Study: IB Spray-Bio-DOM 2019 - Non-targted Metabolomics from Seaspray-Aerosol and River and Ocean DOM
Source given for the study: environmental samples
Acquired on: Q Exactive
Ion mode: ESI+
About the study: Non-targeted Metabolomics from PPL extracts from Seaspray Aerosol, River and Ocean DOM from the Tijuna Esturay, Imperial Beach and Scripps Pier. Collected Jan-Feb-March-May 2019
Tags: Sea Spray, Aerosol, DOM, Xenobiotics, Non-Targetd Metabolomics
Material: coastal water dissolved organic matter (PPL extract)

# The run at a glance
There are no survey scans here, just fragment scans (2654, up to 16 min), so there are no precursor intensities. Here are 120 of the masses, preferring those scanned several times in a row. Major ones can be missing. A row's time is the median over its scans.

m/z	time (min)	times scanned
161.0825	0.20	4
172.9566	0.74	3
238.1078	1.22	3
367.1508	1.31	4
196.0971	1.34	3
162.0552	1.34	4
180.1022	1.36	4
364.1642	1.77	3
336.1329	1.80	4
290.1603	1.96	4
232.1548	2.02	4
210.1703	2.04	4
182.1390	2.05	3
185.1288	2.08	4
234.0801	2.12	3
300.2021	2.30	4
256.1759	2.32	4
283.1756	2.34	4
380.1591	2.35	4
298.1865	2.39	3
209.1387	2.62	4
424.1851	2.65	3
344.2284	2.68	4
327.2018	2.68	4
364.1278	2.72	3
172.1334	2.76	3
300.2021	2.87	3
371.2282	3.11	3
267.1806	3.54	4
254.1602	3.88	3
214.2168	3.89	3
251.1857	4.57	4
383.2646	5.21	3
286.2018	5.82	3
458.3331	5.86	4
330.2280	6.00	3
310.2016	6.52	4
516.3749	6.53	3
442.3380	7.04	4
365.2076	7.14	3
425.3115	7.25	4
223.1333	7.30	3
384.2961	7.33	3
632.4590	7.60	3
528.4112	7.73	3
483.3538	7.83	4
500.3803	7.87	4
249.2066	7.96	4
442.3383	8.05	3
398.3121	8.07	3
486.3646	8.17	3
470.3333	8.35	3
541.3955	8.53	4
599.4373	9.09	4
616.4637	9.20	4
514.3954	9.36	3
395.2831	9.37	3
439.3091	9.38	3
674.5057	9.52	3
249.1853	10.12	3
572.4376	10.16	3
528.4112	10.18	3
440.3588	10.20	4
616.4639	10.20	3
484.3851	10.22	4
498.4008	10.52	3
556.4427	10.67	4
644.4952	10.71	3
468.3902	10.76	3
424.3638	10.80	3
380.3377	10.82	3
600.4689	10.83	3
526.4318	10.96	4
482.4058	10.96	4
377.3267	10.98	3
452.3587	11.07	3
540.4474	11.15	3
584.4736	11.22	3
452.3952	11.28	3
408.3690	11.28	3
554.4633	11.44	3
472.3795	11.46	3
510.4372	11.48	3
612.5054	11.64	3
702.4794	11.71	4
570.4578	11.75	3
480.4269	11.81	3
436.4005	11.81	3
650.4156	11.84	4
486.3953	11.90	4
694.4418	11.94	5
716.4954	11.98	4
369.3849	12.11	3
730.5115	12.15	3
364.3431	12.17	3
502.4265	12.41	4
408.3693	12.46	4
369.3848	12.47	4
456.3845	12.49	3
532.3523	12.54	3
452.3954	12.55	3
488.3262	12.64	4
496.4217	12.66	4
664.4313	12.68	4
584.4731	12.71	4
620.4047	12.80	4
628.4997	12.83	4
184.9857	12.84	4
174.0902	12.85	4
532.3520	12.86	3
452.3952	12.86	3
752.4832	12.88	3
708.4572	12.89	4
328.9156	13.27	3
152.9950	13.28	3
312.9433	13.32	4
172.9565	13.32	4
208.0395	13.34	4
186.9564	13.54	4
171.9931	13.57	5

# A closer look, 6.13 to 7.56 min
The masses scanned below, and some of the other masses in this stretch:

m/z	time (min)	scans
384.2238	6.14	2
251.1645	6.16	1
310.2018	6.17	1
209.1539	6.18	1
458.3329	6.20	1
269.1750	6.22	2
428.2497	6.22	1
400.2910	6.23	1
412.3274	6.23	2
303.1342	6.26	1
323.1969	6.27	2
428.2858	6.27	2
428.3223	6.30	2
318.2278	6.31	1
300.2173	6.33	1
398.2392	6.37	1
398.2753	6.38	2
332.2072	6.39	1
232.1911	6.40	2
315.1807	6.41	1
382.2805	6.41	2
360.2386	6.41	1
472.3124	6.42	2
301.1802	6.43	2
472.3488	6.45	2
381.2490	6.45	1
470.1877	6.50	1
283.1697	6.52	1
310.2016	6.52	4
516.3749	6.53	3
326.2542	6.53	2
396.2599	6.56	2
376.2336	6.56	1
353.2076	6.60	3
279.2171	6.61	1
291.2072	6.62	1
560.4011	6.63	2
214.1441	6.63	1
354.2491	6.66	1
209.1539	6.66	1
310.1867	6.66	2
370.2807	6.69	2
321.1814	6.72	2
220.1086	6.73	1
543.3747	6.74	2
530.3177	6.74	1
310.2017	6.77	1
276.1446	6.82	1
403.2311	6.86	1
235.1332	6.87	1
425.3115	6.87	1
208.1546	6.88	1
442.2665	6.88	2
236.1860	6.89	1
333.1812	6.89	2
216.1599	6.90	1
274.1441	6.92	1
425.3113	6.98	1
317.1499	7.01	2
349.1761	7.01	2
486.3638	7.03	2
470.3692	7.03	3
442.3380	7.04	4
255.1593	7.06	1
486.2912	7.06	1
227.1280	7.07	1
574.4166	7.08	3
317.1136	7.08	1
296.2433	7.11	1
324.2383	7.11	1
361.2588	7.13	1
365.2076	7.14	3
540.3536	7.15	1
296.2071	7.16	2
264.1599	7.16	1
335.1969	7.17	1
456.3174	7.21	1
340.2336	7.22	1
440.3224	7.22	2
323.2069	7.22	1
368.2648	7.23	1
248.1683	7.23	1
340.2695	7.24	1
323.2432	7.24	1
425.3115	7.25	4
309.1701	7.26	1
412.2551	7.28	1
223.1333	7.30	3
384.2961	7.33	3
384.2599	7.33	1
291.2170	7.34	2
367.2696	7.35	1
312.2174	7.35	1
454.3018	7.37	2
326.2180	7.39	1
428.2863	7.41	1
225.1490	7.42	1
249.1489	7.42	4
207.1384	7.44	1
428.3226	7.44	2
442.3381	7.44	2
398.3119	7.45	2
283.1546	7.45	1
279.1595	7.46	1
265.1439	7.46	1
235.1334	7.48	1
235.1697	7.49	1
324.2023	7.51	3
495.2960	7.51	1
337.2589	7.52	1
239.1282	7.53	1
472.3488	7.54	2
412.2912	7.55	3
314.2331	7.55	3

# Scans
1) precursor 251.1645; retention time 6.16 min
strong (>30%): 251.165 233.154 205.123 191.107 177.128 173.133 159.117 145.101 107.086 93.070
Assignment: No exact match. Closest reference: artemisinin, CC1CCC2C(C)C(=O)OC3OC4(C)CCC1C32OO4 ([M+H-H2O]+ 265.1434), shifted by -13.9793 (+H2 -O). Ion formula C15H23O3+. The formula is firmer than the structure.
Peaks: 251.165: C15H23O3+ precursor; 233.154: C15H21O2+; 205.123: C13H17O2+; 191.107: C12H15O2+; 177.128: C12H17O+; 173.133: C13H17+; 159.117: C12H15+; 145.101: C11H13+; 107.086: C8H11+; 93.070: C7H9+

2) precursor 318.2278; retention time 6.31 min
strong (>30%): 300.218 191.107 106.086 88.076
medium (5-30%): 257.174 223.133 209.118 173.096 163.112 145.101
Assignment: Likely formula C16H31NO5 ([M+H]+, ion C16H32NO5+).
Peaks: 300.218: C16H30NO4+; 223.133: C13H19O3+; 173.096: C12H13O+; 163.112: C11H15O+; 145.101: C11H13+; 106.086: C4H12NO2+; 88.076: C4H10NO+

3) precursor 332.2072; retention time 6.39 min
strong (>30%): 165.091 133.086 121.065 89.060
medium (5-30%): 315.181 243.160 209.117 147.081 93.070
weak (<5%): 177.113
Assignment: Likely 2-[2-[2-[2-(2-phenoxyethoxy)ethoxy]ethoxy]ethoxy]ethanol, OCCOCCOCCOCCOCCOc1ccccc1 (C16H26O6, [M+NH4]+). Likely class: Phenol ethers.
Structure candidates for C16H26O6 [M+NH4]+, most likely first: 2-[2-[2-[2-(2-phenoxyethoxy)ethoxy]ethoxy]ethoxy]ethanol, OCCOCCOCCOCCOCCOc1ccccc1: 76%; other: 24%
Peaks: 315.181: C16H27O6+; 243.160: C13H23O4+; 177.113: C8H17O4+; 165.091: C10H13O2+; 147.081: C10H11O+; 133.086: C6H13O3+; 121.065: C8H9O+; 93.070: C7H9+; 89.060: C4H9O2+

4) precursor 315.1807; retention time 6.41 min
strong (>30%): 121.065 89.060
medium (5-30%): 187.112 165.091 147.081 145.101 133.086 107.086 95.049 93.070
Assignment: Elutes with scan 3, and the two masses fit one molecule, C16H26O6, as [M+NH4]+ there and [M+H]+ here. The ion is then C16H27O6+.
Peaks: 187.112: C13H15O+; 165.091: C10H13O2+; 147.081: C10H11O+; 145.101: C11H13+; 133.086: C6H13O3+; 121.065: C8H9O+; 107.086: C8H11+; 95.049: C6H7O+; 93.070: C7H9+; 89.060: C4H9O2+

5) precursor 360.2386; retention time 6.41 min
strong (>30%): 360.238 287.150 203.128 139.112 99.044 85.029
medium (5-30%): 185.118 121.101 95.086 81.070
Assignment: acylcarnitine; CAR 11:1;O2; C18H33NO6; [M+H]+.
Peaks: 360.238: C18H34NO6+ precursor; 287.150: C14H23O6+; 203.128: C10H19O4+; 185.118: C10H17O3+; 139.112: C9H15O+; 121.101: C9H13+; 99.044: C5H7O2+; 95.086: C7H11+; 85.029: C4H5O2+; 81.070: C6H9+

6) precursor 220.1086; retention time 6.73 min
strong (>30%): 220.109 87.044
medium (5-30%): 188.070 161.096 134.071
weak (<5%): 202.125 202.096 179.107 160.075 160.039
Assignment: Likely formula C11H13N3O2 ([M+H]+, ion C11H14N3O2+).
Peaks: 220.109: C11H14N3O2+ precursor; 160.039: C9H6NO2+; 134.071: C7H8N3+; 87.044: C4H7O2+

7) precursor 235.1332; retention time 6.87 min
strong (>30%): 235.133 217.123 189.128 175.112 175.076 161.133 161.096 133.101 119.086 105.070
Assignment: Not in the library, but it fragments like Damsin (C=C1C(=O)OC2C1CCC(C)C1CCC(=O)C12C) offset by -14.0157 = -CH2. Likely C14H18O3, observed as [M+H]+. The link is tentative.
Peaks: 235.133: C14H19O3+ precursor; 217.123: C14H17O2+; 189.128: C13H17O+; 175.112: C12H15O+; 175.076: C11H11O2+; 161.133: C12H17+; 161.096: C11H13O+; 133.101: C10H13+; 119.086: C9H11+; 105.070: C8H9+

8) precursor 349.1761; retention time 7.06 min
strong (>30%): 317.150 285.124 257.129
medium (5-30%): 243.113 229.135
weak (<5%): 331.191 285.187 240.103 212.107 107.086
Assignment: Likely formula C18H24N2O5 ([M+H]+, ion C18H25N2O5+).
Peaks: 317.150: C17H21N2O4+; 285.124: C16H17N2O3+; 257.129: C15H17N2O2+; 243.113: C14H15N2O2+; 229.135: C14H17N2O+

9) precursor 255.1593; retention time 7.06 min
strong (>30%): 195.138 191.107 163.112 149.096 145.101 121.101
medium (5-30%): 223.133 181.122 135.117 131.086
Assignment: The ion is C14H23O4+.
Peaks: 223.133: C13H19O3+; 195.138: C12H19O2+; 191.107: C12H15O2+; 181.122: C11H17O2+; 163.112: C11H15O+; 149.096: C10H13O+; 145.101: C11H13+; 135.117: C10H15+; 131.086: C10H11+; 121.101: C9H13+

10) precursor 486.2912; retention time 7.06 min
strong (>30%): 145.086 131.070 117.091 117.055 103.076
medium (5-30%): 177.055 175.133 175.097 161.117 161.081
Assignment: Likely formula C21H40O11 ([M+NH4]+, ion C21H44NO11+). Likely class: Carboxylic acids and derivatives.
Structure candidates for C21H40O11 [M+NH4]+, most likely first: CCOC(=O)CCOCCOCCOCCOCCOCCOCCOCCC(=O)OC: 5%; COC(=O)COCCOCCOCCOCCOCCOCCOCC(=O)OC(C)(C)C: 5%; other: 90%
Peaks: 177.055: C10H9O3+; 175.133: C9H19O3+; 175.097: C8H15O4+; 161.117: C8H17O3+; 161.081: C7H13O4+; 145.086: C7H13O3+; 131.070: C6H11O3+; 117.091: C6H13O2+; 117.055: C5H9O3+; 103.076: C5H11O2+

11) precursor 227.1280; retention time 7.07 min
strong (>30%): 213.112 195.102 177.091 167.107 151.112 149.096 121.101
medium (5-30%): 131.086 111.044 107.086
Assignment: Likely formula C12H18O4 ([M+H]+, ion C12H19O4+).
Peaks: 213.112: C11H17O4+; 195.102: C11H15O3+; 177.091: C11H13O2+; 167.107: C10H15O2+; 151.112: C10H15O+; 149.096: C10H13O+; 131.086: C10H11+; 121.101: C9H13+; 111.044: C6H7O2+; 107.086: C8H11+

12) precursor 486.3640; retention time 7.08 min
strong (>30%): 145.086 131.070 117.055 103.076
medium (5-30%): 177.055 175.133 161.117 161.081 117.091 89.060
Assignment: Likely formula C23H48O9 ([M+NH4]+, ion C23H52NO9+).
Peaks: 177.055: C10H9O3+; 175.133: C9H19O3+; 161.117: C8H17O3+; 161.081: C7H13O4+; 145.086: C7H13O3+; 131.070: C6H11O3+; 117.091: C6H13O2+; 117.055: C5H9O3+; 103.076: C5H11O2+; 89.060: C4H9O2+

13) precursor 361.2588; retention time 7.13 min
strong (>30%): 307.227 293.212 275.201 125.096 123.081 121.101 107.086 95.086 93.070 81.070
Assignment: Likely formula C19H36O6 ([M+H]+, ion C19H37O6+). Likely class: Fatty Acyls.
Peaks: 307.227: C19H31O3+; 293.212: C18H29O3+; 275.201: C18H27O2+; 125.096: C8H13O+; 123.081: C8H11O+; 121.101: C9H13+; 107.086: C8H11+; 95.086: C7H11+; 93.070: C7H9+; 81.070: C6H9+

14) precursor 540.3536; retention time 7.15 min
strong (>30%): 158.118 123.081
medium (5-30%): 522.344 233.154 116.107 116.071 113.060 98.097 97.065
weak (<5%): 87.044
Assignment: Likely formula C29H49NO8 ([M+H]+, ion C29H50NO8+). Likely class: Organooxygen compounds.
Structure candidates, most likely first: Erythralosamine, CCC1OC(=O)C(C)C(O)C(C)C(OC2OC(C)CC(N(C)C)C2O)C2(C)CC(C)C3(OC1(C)C=C3C)O2 as [M+H]+: 23%; CCC1OC(=O)C(C)C(=O)C(C)C(OC2OC(C)CC(N(C)C)C2O)C(C)CC(C)C(=O)C(C)=CC1(C)O as [M+H]+: 12%; CCC(O)C(C)(O)C1OC(=O)C(C)C(O)C(C)C(OC2OC(C)CC(N(C)C)C2O)C2(C)CC(C)=C(O2)C1C as [M+H-H2O]+: 7%; other: 58%
Peaks: 522.344: C29H48NO7+; 233.154: C15H21O2+; 158.118: C8H16NO2+; 123.081: C8H11O+; 116.107: C6H14NO+; 116.071: C5H10NO2+; 113.060: C6H9O2+; 98.097: C6H12N+; 97.065: C6H9O+; 87.044: C4H7O2+

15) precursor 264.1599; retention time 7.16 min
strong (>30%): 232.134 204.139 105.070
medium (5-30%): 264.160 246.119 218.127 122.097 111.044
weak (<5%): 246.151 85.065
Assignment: The ion is C15H22NO3+.
Peaks: 264.160: C15H22NO3+ precursor; 232.134: C14H18NO2+; 204.139: C13H18NO+; 122.097: C8H12N+; 111.044: C6H7O2+; 105.070: C8H9+; 85.065: C5H9O+

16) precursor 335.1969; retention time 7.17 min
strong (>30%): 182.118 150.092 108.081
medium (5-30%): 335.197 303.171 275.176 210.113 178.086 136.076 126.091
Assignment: The ion is C18H27N2O4+.
Peaks: 335.197: C18H27N2O4+ precursor; 303.171: C17H23N2O3+; 275.176: C16H23N2O2+; 210.113: C11H16NO3+; 182.118: C10H16NO2+; 178.086: C10H12NO2+; 150.092: C9H12NO+; 136.076: C8H10NO+; 126.091: C7H12NO+; 108.081: C7H10N+

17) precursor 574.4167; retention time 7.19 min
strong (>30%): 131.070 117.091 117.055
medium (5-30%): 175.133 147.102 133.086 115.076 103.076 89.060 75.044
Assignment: Likely formula C27H56O11 ([M+NH4]+, ion C27H60NO11+).
Peaks: 175.133: C9H19O3+; 147.102: C7H15O3+; 133.086: C6H13O3+; 131.070: C6H11O3+; 117.091: C6H13O2+; 117.055: C5H9O3+; 115.076: C6H11O2+; 103.076: C5H11O2+; 89.060: C4H9O2+; 75.044: C3H7O2+

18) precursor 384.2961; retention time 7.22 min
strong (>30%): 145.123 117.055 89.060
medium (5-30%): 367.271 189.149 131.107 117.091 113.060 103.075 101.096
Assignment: Likely formula C18H38O7 ([M+NH4]+, ion C18H42NO7+). Likely class: Organooxygen compounds.
Peaks: 367.271: C18H39O7+; 189.149: C10H21O3+; 145.123: C8H17O2+; 131.107: C7H15O2+; 117.091: C6H13O2+; 117.055: C5H9O3+; 113.060: C6H9O2+; 103.075: C5H11O2+; 101.096: C6H13O+; 89.060: C4H9O2+

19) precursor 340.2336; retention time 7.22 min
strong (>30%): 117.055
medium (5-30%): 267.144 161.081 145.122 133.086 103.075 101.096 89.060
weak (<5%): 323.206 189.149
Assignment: Likely CCCCOCCOCCOCCOCCOCC(=O)OC (C15H30O7, [M+NH4]+). Likely class: Carboxylic acids and derivatives.
Structure candidates for C15H30O7 [M+NH4]+, most likely first: CCCCOCCOCCOCCOCCOCC(=O)OC: 73%; other: 27%
Peaks: 267.144: C11H23O7+; 189.149: C10H21O3+; 161.081: C7H13O4+; 145.122: C8H17O2+; 133.086: C6H13O3+; 117.055: C5H9O3+; 103.075: C5H11O2+; 101.096: C6H13O+; 89.060: C4H9O2+

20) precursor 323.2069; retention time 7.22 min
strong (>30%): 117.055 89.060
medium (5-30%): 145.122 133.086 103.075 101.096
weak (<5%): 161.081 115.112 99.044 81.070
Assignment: Elutes with scan 19, and together they fit one molecule, C15H30O7, as [M+NH4]+ there and [M+H]+ here. So this ion is probably C15H31O7+.
Structure candidates for C15H30O7 [M+H]+, most likely first: CCCCOCCOCCOCCOCCOCC(=O)OC: 47%; CCCCOCCOCCOCCOCCOCCC(=O)O: 3%; other: 50%
Peaks: 145.122: C8H17O2+; 133.086: C6H13O3+; 117.055: C5H9O3+; 103.075: C5H11O2+; 101.096: C6H13O+; 89.060: C4H9O2+

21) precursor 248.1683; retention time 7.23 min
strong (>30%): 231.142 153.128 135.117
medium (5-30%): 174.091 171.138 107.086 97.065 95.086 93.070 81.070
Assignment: Tentative composition C12H26NO2S+.
Peaks: 231.142: C12H23O2S+; 171.138: C10H19O2+; 153.128: C10H17O+; 135.117: C10H15+; 107.086: C8H11+; 97.065: C6H9O+; 95.086: C7H11+; 93.070: C7H9+; 81.070: C6H9+

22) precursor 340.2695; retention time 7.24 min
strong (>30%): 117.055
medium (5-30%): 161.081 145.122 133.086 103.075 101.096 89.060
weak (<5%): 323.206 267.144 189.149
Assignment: Likely formula C16H34O6 ([M+NH4]+, ion C16H38NO6+). Likely class: Organooxygen compounds.
Peaks: 161.081: C7H13O4+; 145.122: C8H17O2+; 133.086: C6H13O3+; 117.055: C5H9O3+; 103.075: C5H11O2+; 101.096: C6H13O+; 89.060: C4H9O2+

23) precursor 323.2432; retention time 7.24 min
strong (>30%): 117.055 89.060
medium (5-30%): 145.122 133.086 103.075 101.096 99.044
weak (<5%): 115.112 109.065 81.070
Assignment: Comes out with scan 22, and together they fit one molecule, C16H34O6, as [M+NH4]+ there and [M+H]+ here. So this ion is probably C16H35O6+.
Structure candidates for C16H34O6 [M+H]+, most likely first: CCCCCOCCOCCOCCOCCOCCOC: 18%; other: 82%
Peaks: 145.122: C8H17O2+; 133.086: C6H13O3+; 117.055: C5H9O3+; 115.112: C7H15O+; 103.075: C5H11O2+; 101.096: C6H13O+; 99.044: C5H7O2+; 89.060: C4H9O2+; 81.070: C6H9+

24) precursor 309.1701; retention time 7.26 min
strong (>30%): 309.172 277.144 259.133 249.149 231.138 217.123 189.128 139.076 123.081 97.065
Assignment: The ion is C17H25O5+.
Peaks: 309.172: C17H25O5+ precursor; 277.144: C16H21O4+; 259.133: C16H19O3+; 249.149: C15H21O3+; 231.138: C15H19O2+; 217.123: C14H17O2+; 189.128: C13H17O+; 139.076: C8H11O2+; 123.081: C8H11O+; 97.065: C6H9O+

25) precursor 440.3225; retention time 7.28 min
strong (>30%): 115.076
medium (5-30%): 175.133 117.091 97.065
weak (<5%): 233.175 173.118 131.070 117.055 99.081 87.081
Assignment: Likely formula C21H42O8 ([M+NH4]+, ion C21H46NO8+). Likely class: Organooxygen compounds.
Structure candidates for C21H42O8 [M+NH4]+, most likely first: CC(O)COC(C)COC(C)COC(C)COC(C)COC(C)COCC1CO1 (in silico): 13%; other: 87%
Peaks: 175.133: C9H19O3+; 173.118: C9H17O3+; 117.091: C6H13O2+; 117.055: C5H9O3+; 115.076: C6H11O2+; 97.065: C6H9O+

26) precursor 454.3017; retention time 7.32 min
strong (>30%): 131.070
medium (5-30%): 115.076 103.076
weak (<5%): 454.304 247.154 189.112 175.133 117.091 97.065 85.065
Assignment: Tentative composition C21H44NO9+.
Peaks: 454.304: C21H44NO9+ precursor; 189.112: C9H17O4+; 131.070: C6H11O3+; 115.076: C6H11O2+; 103.076: C5H11O2+

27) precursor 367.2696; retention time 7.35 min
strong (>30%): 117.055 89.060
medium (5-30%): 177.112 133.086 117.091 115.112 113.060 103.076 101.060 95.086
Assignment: Elutes with scan 18, and together they fit one molecule, C18H38O7, as [M+NH4]+ there and [M+H]+ here. The ion is then C18H39O7+.
Peaks: 177.112: C8H17O4+; 133.086: C6H13O3+; 117.091: C6H13O2+; 117.055: C5H9O3+; 115.112: C7H15O+; 113.060: C6H9O2+; 103.076: C5H11O2+; 101.060: C5H9O2+; 95.086: C7H11+; 89.060: C4H9O2+

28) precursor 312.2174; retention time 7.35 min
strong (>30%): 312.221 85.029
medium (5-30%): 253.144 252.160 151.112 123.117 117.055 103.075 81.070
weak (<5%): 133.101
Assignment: Lipid: CAR 10:2 (C17H29NO4, [M+H]+).
Peaks: 312.221: C17H30NO4+ precursor; 253.144: C14H21O4+; 252.160: C14H22NO3+; 151.112: C10H15O+; 133.101: C10H13+; 123.117: C9H15+; 117.055: C5H9O3+; 103.075: C5H11O2+; 85.029: C4H5O2+; 81.070: C6H9+

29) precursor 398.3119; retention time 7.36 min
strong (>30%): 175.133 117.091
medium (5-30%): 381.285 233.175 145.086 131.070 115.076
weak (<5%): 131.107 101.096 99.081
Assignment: Likely formula C19H40O7 ([M+NH4]+, ion C19H44NO7+). Likely class: Organooxygen compounds.
Structure candidates for C19H40O7 [M+NH4]+, most likely first: COCC(C)OCC(C)OCC(C)OCC(C)OCC(C)OCC(C)O: 7%; COCCCOCCCOCCCOCCCOCCCOCCCO: 7%; COC(C)COC(C)COC(C)COC(C)COC(C)COC(C)CO: 4%; other: 82%
Peaks: 381.285: C19H41O7+; 175.133: C9H19O3+; 145.086: C7H13O3+; 131.107: C7H15O2+; 131.070: C6H11O3+; 117.091: C6H13O2+; 115.076: C6H11O2+; 99.081: C6H11O+

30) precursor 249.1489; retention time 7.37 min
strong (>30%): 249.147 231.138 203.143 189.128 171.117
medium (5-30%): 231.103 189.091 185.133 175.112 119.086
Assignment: The ion is C15H21O3+.
Peaks: 249.147: C15H21O3+ precursor; 231.138: C15H19O2+; 203.143: C14H19O+; 189.128: C13H17O+; 189.091: C12H13O2+; 185.133: C14H17+; 175.112: C12H15O+; 171.117: C13H15+; 119.086: C9H11+

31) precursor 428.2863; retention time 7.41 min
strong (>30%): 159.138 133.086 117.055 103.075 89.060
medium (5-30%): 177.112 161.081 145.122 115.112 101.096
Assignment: The ion is C19H42NO9+. This ion alone may not settle the call.
Peaks: 177.112: C8H17O4+; 161.081: C7H13O4+; 159.138: C9H19O2+; 145.122: C8H17O2+; 133.086: C6H13O3+; 117.055: C5H9O3+; 115.112: C7H15O+; 103.075: C5H11O2+; 101.096: C6H13O+; 89.060: C4H9O2+

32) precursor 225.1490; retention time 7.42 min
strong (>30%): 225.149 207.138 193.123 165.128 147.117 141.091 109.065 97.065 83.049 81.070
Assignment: Likely formula C13H20O3 ([M+H]+, ion C13H21O3+).
Peaks: 225.149: C13H21O3+ precursor; 207.138: C13H19O2+; 193.123: C12H17O2+; 165.128: C11H17O+; 147.117: C11H15+; 141.091: C8H13O2+; 109.065: C7H9O+; 97.065: C6H9O+; 83.049: C5H7O+; 81.070: C6H9+

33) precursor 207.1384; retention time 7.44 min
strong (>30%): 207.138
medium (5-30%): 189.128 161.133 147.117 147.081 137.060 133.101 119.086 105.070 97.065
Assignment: The ion is C13H19O2+.
Peaks: 207.138: C13H19O2+ precursor; 189.128: C13H17O+; 161.133: C12H17+; 147.117: C11H15+; 147.081: C10H11O+; 137.060: C8H9O2+; 133.101: C10H13+; 119.086: C9H11+; 105.070: C8H9+; 97.065: C6H9O+

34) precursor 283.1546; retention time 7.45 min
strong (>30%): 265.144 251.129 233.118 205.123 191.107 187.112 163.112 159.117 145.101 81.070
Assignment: Likely formula C15H22O5 ([M+H]+, ion C15H23O5+).
Structure candidates for C15H22O5 [M+H]+, most likely first: artemisinin, CC1CCC2C(C)C(=O)OC3OC4(C)CCC1C32OO4: 17%; CC1CCC2CC(=O)OC3(C)OC4(C)CCC1C23OO4: 9%; CC1CCC2C(C)C(=O)OC3OC4CC1C32OC4(C)O: 4%; other: 70%
Peaks: 265.144: C15H21O4+; 233.118: C14H17O3+; 205.123: C13H17O2+; 191.107: C12H15O2+; 187.112: C13H15O+; 163.112: C11H15O+; 159.117: C12H15+; 145.101: C11H13+; 81.070: C6H9+

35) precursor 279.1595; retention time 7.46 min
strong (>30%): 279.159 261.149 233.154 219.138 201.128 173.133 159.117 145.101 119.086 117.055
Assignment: Likely formula C16H22O4 ([M+H]+, ion C16H23O4+).
Peaks: 279.159: C16H23O4+ precursor; 261.149: C16H21O3+; 233.154: C15H21O2+; 219.138: C14H19O2+; 201.128: C14H17O+; 173.133: C13H17+; 159.117: C12H15+; 145.101: C11H13+; 119.086: C9H11+; 117.055: C5H9O3+

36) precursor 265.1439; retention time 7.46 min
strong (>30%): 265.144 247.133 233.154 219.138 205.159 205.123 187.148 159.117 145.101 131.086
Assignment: The ion is C15H21O4+.
Peaks: 265.144: C15H21O4+ precursor; 247.133: C15H19O3+; 219.138: C14H19O2+; 205.123: C13H17O2+; 187.148: C14H19+; 159.117: C12H15+; 145.101: C11H13+; 131.086: C10H11+

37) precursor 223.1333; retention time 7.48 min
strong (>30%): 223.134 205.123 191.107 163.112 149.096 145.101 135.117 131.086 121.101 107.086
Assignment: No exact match. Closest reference: Methyl jasmonate, CCC=CCC1C(=O)CCC1CC(=O)OC ([M+H]+ 225.1485), shifted by -2.0157 (-H2). Ion C13H19O3+, neutral C13H18O3. Treat the relationship as a lead only.
Peaks: 223.134: C13H19O3+ precursor; 205.123: C13H17O2+; 191.107: C12H15O2+; 163.112: C11H15O+; 149.096: C10H13O+; 145.101: C11H13+; 131.086: C10H11+; 121.101: C9H13+; 107.086: C8H11+

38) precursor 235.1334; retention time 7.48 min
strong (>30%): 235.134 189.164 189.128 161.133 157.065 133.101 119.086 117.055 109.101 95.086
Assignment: The ion is C14H19O3+.
Peaks: 235.134: C14H19O3+ precursor; 189.128: C13H17O+; 161.133: C12H17+; 157.065: C11H9O+; 133.101: C10H13+; 119.086: C9H11+; 117.055: C5H9O3+; 109.101: C8H13+; 95.086: C7H11+

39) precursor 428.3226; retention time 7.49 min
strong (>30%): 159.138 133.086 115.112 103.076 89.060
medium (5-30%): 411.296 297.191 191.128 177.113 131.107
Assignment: Likely formula C20H42O8 ([M+NH4]+, ion C20H46NO8+). Likely class: Organooxygen compounds.
Structure candidates for C20H42O8 [M+NH4]+, most likely first: CCC(C)COCCOCCOCCOCCOCCOCCOCCOC: 7%; CCCCCOCCOCCOCCOCCOCCOCCOCCOC: 6%; other: 87%
Peaks: 411.296: C20H43O8+; 297.191: C13H29O7+; 191.128: C9H19O4+; 177.113: C8H17O4+; 159.138: C9H19O2+; 133.086: C6H13O3+; 131.107: C7H15O2+; 115.112: C7H15O+; 103.076: C5H11O2+; 89.060: C4H9O2+

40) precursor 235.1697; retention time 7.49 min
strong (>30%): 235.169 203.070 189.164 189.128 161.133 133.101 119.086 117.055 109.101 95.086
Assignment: The ion is C15H23O2+.
Peaks: 235.169: C15H23O2+ precursor; 189.164: C14H21+; 189.128: C13H17O+; 161.133: C12H17+; 133.101: C10H13+; 119.086: C9H11+; 109.101: C8H13+; 95.086: C7H11+

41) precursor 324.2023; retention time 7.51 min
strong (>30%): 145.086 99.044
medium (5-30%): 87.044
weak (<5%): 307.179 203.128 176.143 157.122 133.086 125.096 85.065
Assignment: Likely formula C14H26O7 ([M+NH4]+, ion C14H30NO7+).
Peaks: 145.086: C7H13O3+; 99.044: C5H7O2+; 87.044: C4H7O2+

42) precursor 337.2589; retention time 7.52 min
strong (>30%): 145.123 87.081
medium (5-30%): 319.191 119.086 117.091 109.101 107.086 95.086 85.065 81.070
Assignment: Likely formula C17H36O6 ([M+H]+, ion C17H37O6+). Likely class: Organooxygen compounds.
Structure candidates for C17H36O6 [M+H]+, most likely first: CCOCC(C)OCC(C)OCC(C)OCC(C)OCC(C)O: 34%; CCOC(C)COC(C)COC(C)COC(C)COC(C)CO: 13%; other: 53%
Peaks: 145.123: C8H17O2+; 119.086: C9H11+; 117.091: C6H13O2+; 109.101: C8H13+; 107.086: C8H11+; 95.086: C7H11+; 87.081: C5H11O+; 85.065: C5H9O+; 81.070: C6H9+

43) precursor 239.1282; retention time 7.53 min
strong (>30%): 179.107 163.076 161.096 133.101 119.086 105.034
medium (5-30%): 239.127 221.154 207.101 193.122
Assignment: Likely formula C13H18O4 ([M+H]+, ion C13H19O4+). Likely class: Benzene and substituted derivatives.
Peaks: 239.127: C13H19O4+ precursor; 207.101: C12H15O3+; 193.122: C12H17O2+; 179.107: C11H15O2+; 163.076: C10H11O2+; 161.096: C11H13O+; 133.101: C10H13+; 119.086: C9H11+; 105.034: C7H5O+

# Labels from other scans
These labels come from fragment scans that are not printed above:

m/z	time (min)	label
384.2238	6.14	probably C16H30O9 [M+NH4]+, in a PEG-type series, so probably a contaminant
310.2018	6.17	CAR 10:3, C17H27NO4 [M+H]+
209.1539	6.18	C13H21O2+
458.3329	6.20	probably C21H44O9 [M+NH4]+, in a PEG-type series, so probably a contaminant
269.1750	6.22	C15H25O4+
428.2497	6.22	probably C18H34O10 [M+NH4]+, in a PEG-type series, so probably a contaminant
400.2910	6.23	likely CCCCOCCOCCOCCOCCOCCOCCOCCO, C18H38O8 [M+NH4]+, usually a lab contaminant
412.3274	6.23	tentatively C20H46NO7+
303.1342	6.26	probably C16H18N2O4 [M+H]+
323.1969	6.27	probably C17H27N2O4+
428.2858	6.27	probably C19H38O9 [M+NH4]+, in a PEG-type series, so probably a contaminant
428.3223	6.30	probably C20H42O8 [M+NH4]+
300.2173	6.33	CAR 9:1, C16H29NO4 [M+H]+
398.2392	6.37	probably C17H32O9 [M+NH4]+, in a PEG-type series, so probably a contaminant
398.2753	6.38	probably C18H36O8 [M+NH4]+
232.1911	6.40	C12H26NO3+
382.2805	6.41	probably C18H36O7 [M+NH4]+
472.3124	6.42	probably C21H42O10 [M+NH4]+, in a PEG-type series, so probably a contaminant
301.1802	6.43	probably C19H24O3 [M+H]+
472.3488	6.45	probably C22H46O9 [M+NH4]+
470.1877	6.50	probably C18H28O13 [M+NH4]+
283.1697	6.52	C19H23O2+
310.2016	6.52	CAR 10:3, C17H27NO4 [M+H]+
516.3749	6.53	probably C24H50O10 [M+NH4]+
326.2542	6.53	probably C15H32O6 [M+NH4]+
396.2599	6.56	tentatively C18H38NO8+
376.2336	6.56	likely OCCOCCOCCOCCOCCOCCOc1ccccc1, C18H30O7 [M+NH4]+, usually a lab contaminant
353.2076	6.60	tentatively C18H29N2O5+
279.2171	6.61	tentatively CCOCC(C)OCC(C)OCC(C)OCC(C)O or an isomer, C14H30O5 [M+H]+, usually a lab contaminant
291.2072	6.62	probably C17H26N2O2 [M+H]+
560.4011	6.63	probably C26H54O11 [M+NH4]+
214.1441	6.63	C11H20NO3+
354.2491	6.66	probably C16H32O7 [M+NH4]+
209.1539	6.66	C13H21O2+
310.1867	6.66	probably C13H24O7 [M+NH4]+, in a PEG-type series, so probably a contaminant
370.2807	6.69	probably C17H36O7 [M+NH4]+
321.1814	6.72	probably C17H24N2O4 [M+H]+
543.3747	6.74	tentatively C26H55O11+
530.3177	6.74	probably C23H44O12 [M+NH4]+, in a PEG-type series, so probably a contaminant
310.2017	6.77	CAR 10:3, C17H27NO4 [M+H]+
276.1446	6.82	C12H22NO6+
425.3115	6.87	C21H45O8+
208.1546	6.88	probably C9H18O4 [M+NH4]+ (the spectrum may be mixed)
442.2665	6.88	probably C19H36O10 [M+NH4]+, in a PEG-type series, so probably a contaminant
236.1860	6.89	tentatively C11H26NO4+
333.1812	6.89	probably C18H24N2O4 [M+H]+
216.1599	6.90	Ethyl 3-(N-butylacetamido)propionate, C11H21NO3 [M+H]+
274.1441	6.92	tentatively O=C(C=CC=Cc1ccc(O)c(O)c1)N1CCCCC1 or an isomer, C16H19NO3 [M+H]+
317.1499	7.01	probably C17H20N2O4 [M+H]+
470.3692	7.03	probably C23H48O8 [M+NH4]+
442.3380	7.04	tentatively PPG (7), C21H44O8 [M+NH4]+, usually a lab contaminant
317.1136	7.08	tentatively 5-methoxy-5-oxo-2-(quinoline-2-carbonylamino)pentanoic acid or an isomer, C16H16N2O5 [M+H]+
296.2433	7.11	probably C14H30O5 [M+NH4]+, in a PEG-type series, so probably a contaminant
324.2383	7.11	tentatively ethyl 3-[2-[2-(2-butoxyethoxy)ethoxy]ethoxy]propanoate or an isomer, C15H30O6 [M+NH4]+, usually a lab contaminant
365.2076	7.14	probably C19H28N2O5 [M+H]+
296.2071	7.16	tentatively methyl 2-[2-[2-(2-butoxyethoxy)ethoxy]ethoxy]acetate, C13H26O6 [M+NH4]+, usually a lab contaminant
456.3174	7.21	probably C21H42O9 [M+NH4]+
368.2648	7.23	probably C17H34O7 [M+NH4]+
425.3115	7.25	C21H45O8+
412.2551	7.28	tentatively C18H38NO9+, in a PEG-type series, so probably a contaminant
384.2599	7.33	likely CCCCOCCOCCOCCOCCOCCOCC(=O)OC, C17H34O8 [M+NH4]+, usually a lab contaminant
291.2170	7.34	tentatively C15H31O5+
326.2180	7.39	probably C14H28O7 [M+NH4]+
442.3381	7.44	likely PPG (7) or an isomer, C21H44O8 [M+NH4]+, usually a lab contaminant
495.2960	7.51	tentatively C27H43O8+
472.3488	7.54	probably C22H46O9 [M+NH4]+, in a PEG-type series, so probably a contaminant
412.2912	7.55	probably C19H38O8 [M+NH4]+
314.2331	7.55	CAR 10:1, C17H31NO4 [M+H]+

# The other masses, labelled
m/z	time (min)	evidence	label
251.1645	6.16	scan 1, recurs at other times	C15H23O3+ (perhaps background, or a peak's tail)
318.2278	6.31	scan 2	probably C16H31NO5 [M+H]+
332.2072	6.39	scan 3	likely 2-[2-[2-[2-(2-phenoxyethoxy)ethoxy]ethoxy]ethoxy]ethanol, C16H26O6 [M+NH4]+, usually a lab contaminant
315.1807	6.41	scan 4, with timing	probably [M+H]+ of the molecule that gives 332.2072 (C16H26O6), usually a lab contaminant
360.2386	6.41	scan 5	CAR 11:1;O2, C18H33NO6 [M+H]+
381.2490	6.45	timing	probably [M+H]+ of the molecule that gives 398.2753 (C18H36O8)
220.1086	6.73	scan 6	probably C11H13N3O2 [M+H]+
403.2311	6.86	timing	probably [2M+Na]+ of the molecule that gives 208.1546 (C9H18O4)
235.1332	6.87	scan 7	probably C14H18O3 [M+H]+
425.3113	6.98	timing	probably [M+H]+ of the molecule that gives 442.3380 (tentatively PPG (7)), usually a lab contaminant
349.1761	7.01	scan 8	probably C18H24N2O5 [M+H]+
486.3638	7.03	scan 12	probably C23H48O9 [M+NH4]+, in a PEG-type series, so probably a contaminant
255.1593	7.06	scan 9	C14H23O4+
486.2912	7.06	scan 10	probably C21H40O11 [M+NH4]+, in a PEG-type series, so probably a contaminant
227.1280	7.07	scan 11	probably C12H18O4 [M+H]+
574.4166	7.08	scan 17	probably C27H56O11 [M+NH4]+, in a PEG-type series, so probably a contaminant
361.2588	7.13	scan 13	probably C19H36O6 [M+H]+
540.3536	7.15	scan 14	probably C29H49NO8 [M+H]+
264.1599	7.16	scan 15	C15H22NO3+
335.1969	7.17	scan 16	C18H27N2O4+
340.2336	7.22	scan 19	likely CCCCOCCOCCOCCOCCOCC(=O)OC, C15H30O7 [M+NH4]+, usually a lab contaminant
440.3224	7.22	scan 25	probably C21H42O8 [M+NH4]+
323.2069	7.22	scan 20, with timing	probably [M+H]+ of the molecule that gives 340.2336 (likely CCCCOCCOCCOCCOCCOCC(=O)OC), usually a lab contaminant
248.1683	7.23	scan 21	tentatively C12H26NO2S+
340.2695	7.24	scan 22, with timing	probably [M+NH4]+ of the molecule that gives 323.2432 (C16H34O6)
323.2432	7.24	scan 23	probably C16H34O6 [M+H]+
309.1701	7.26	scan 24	C17H25O5+
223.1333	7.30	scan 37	probably C13H18O3 [M+H]+
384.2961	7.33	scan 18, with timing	probably [M+NH4]+ of the molecule that gives 367.2696 (C18H38O7)
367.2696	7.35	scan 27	probably C18H38O7 [M+H]+
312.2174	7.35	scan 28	CAR 10:2, C17H29NO4 [M+H]+
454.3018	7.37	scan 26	tentatively C21H44NO9+
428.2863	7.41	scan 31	probably C19H42NO9+
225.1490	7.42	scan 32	probably C13H20O3 [M+H]+
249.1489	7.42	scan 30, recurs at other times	C15H21O3+ (perhaps background, or a peak's tail)
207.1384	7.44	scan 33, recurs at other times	C13H19O2+ (perhaps background, or a peak's tail)
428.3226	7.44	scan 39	probably C20H42O8 [M+NH4]+, in a PEG-type series, so probably a contaminant
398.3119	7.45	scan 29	probably C19H40O7 [M+NH4]+, in a PEG-type series, so probably a contaminant
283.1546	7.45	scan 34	probably C15H22O5 [M+H]+
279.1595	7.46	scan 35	probably C16H22O4 [M+H]+
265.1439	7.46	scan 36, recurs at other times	C15H21O4+ (perhaps background, or a peak's tail)
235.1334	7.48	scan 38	C14H19O3+
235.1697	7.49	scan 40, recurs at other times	C15H23O2+ (perhaps background, or a peak's tail)
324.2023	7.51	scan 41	probably C14H26O7 [M+NH4]+, in a PEG-type series, so probably a contaminant
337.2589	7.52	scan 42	probably C17H36O6 [M+H]+
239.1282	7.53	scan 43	probably C13H18O4 [M+H]+

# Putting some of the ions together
- At 6.38 min, 2 masses probably come from one molecule, C18H36O8: 398.2753 [M+NH4]+ and 381.2490 [M+H]+.
- At 6.39 min, 2 masses probably come from one molecule, likely 2-[2-[2-[2-(2-phenoxyethoxy)ethoxy]ethoxy]ethoxy]ethanol (C16H26O6), usually a lab contaminant: 332.2072 [M+NH4]+ and 315.1807 [M+H]+.
- At 6.88 min, 2 masses probably come from one molecule, C9H18O4: 208.1546 [M+NH4]+ and 403.2311 [2M+Na]+.
- At 7.04 min, 2 masses probably come from one molecule, tentatively PPG (7) (C21H44O8), usually a lab contaminant: 442.3380 [M+NH4]+ and 425.3113 [M+H]+.
- At 7.22 min, 2 masses probably come from one molecule, likely CCCCOCCOCCOCCOCCOCC(=O)OC (C15H30O7), usually a lab contaminant: 340.2336 [M+NH4]+ and 323.2069 [M+H]+.
- At 7.24 min, 2 masses probably come from one molecule, C16H34O6: 323.2432 [M+H]+ and 340.2695 [M+NH4]+.
- At 7.35 min, 2 masses probably come from one molecule, C18H38O7: 367.2696 [M+H]+ and 384.2961 [M+NH4]+.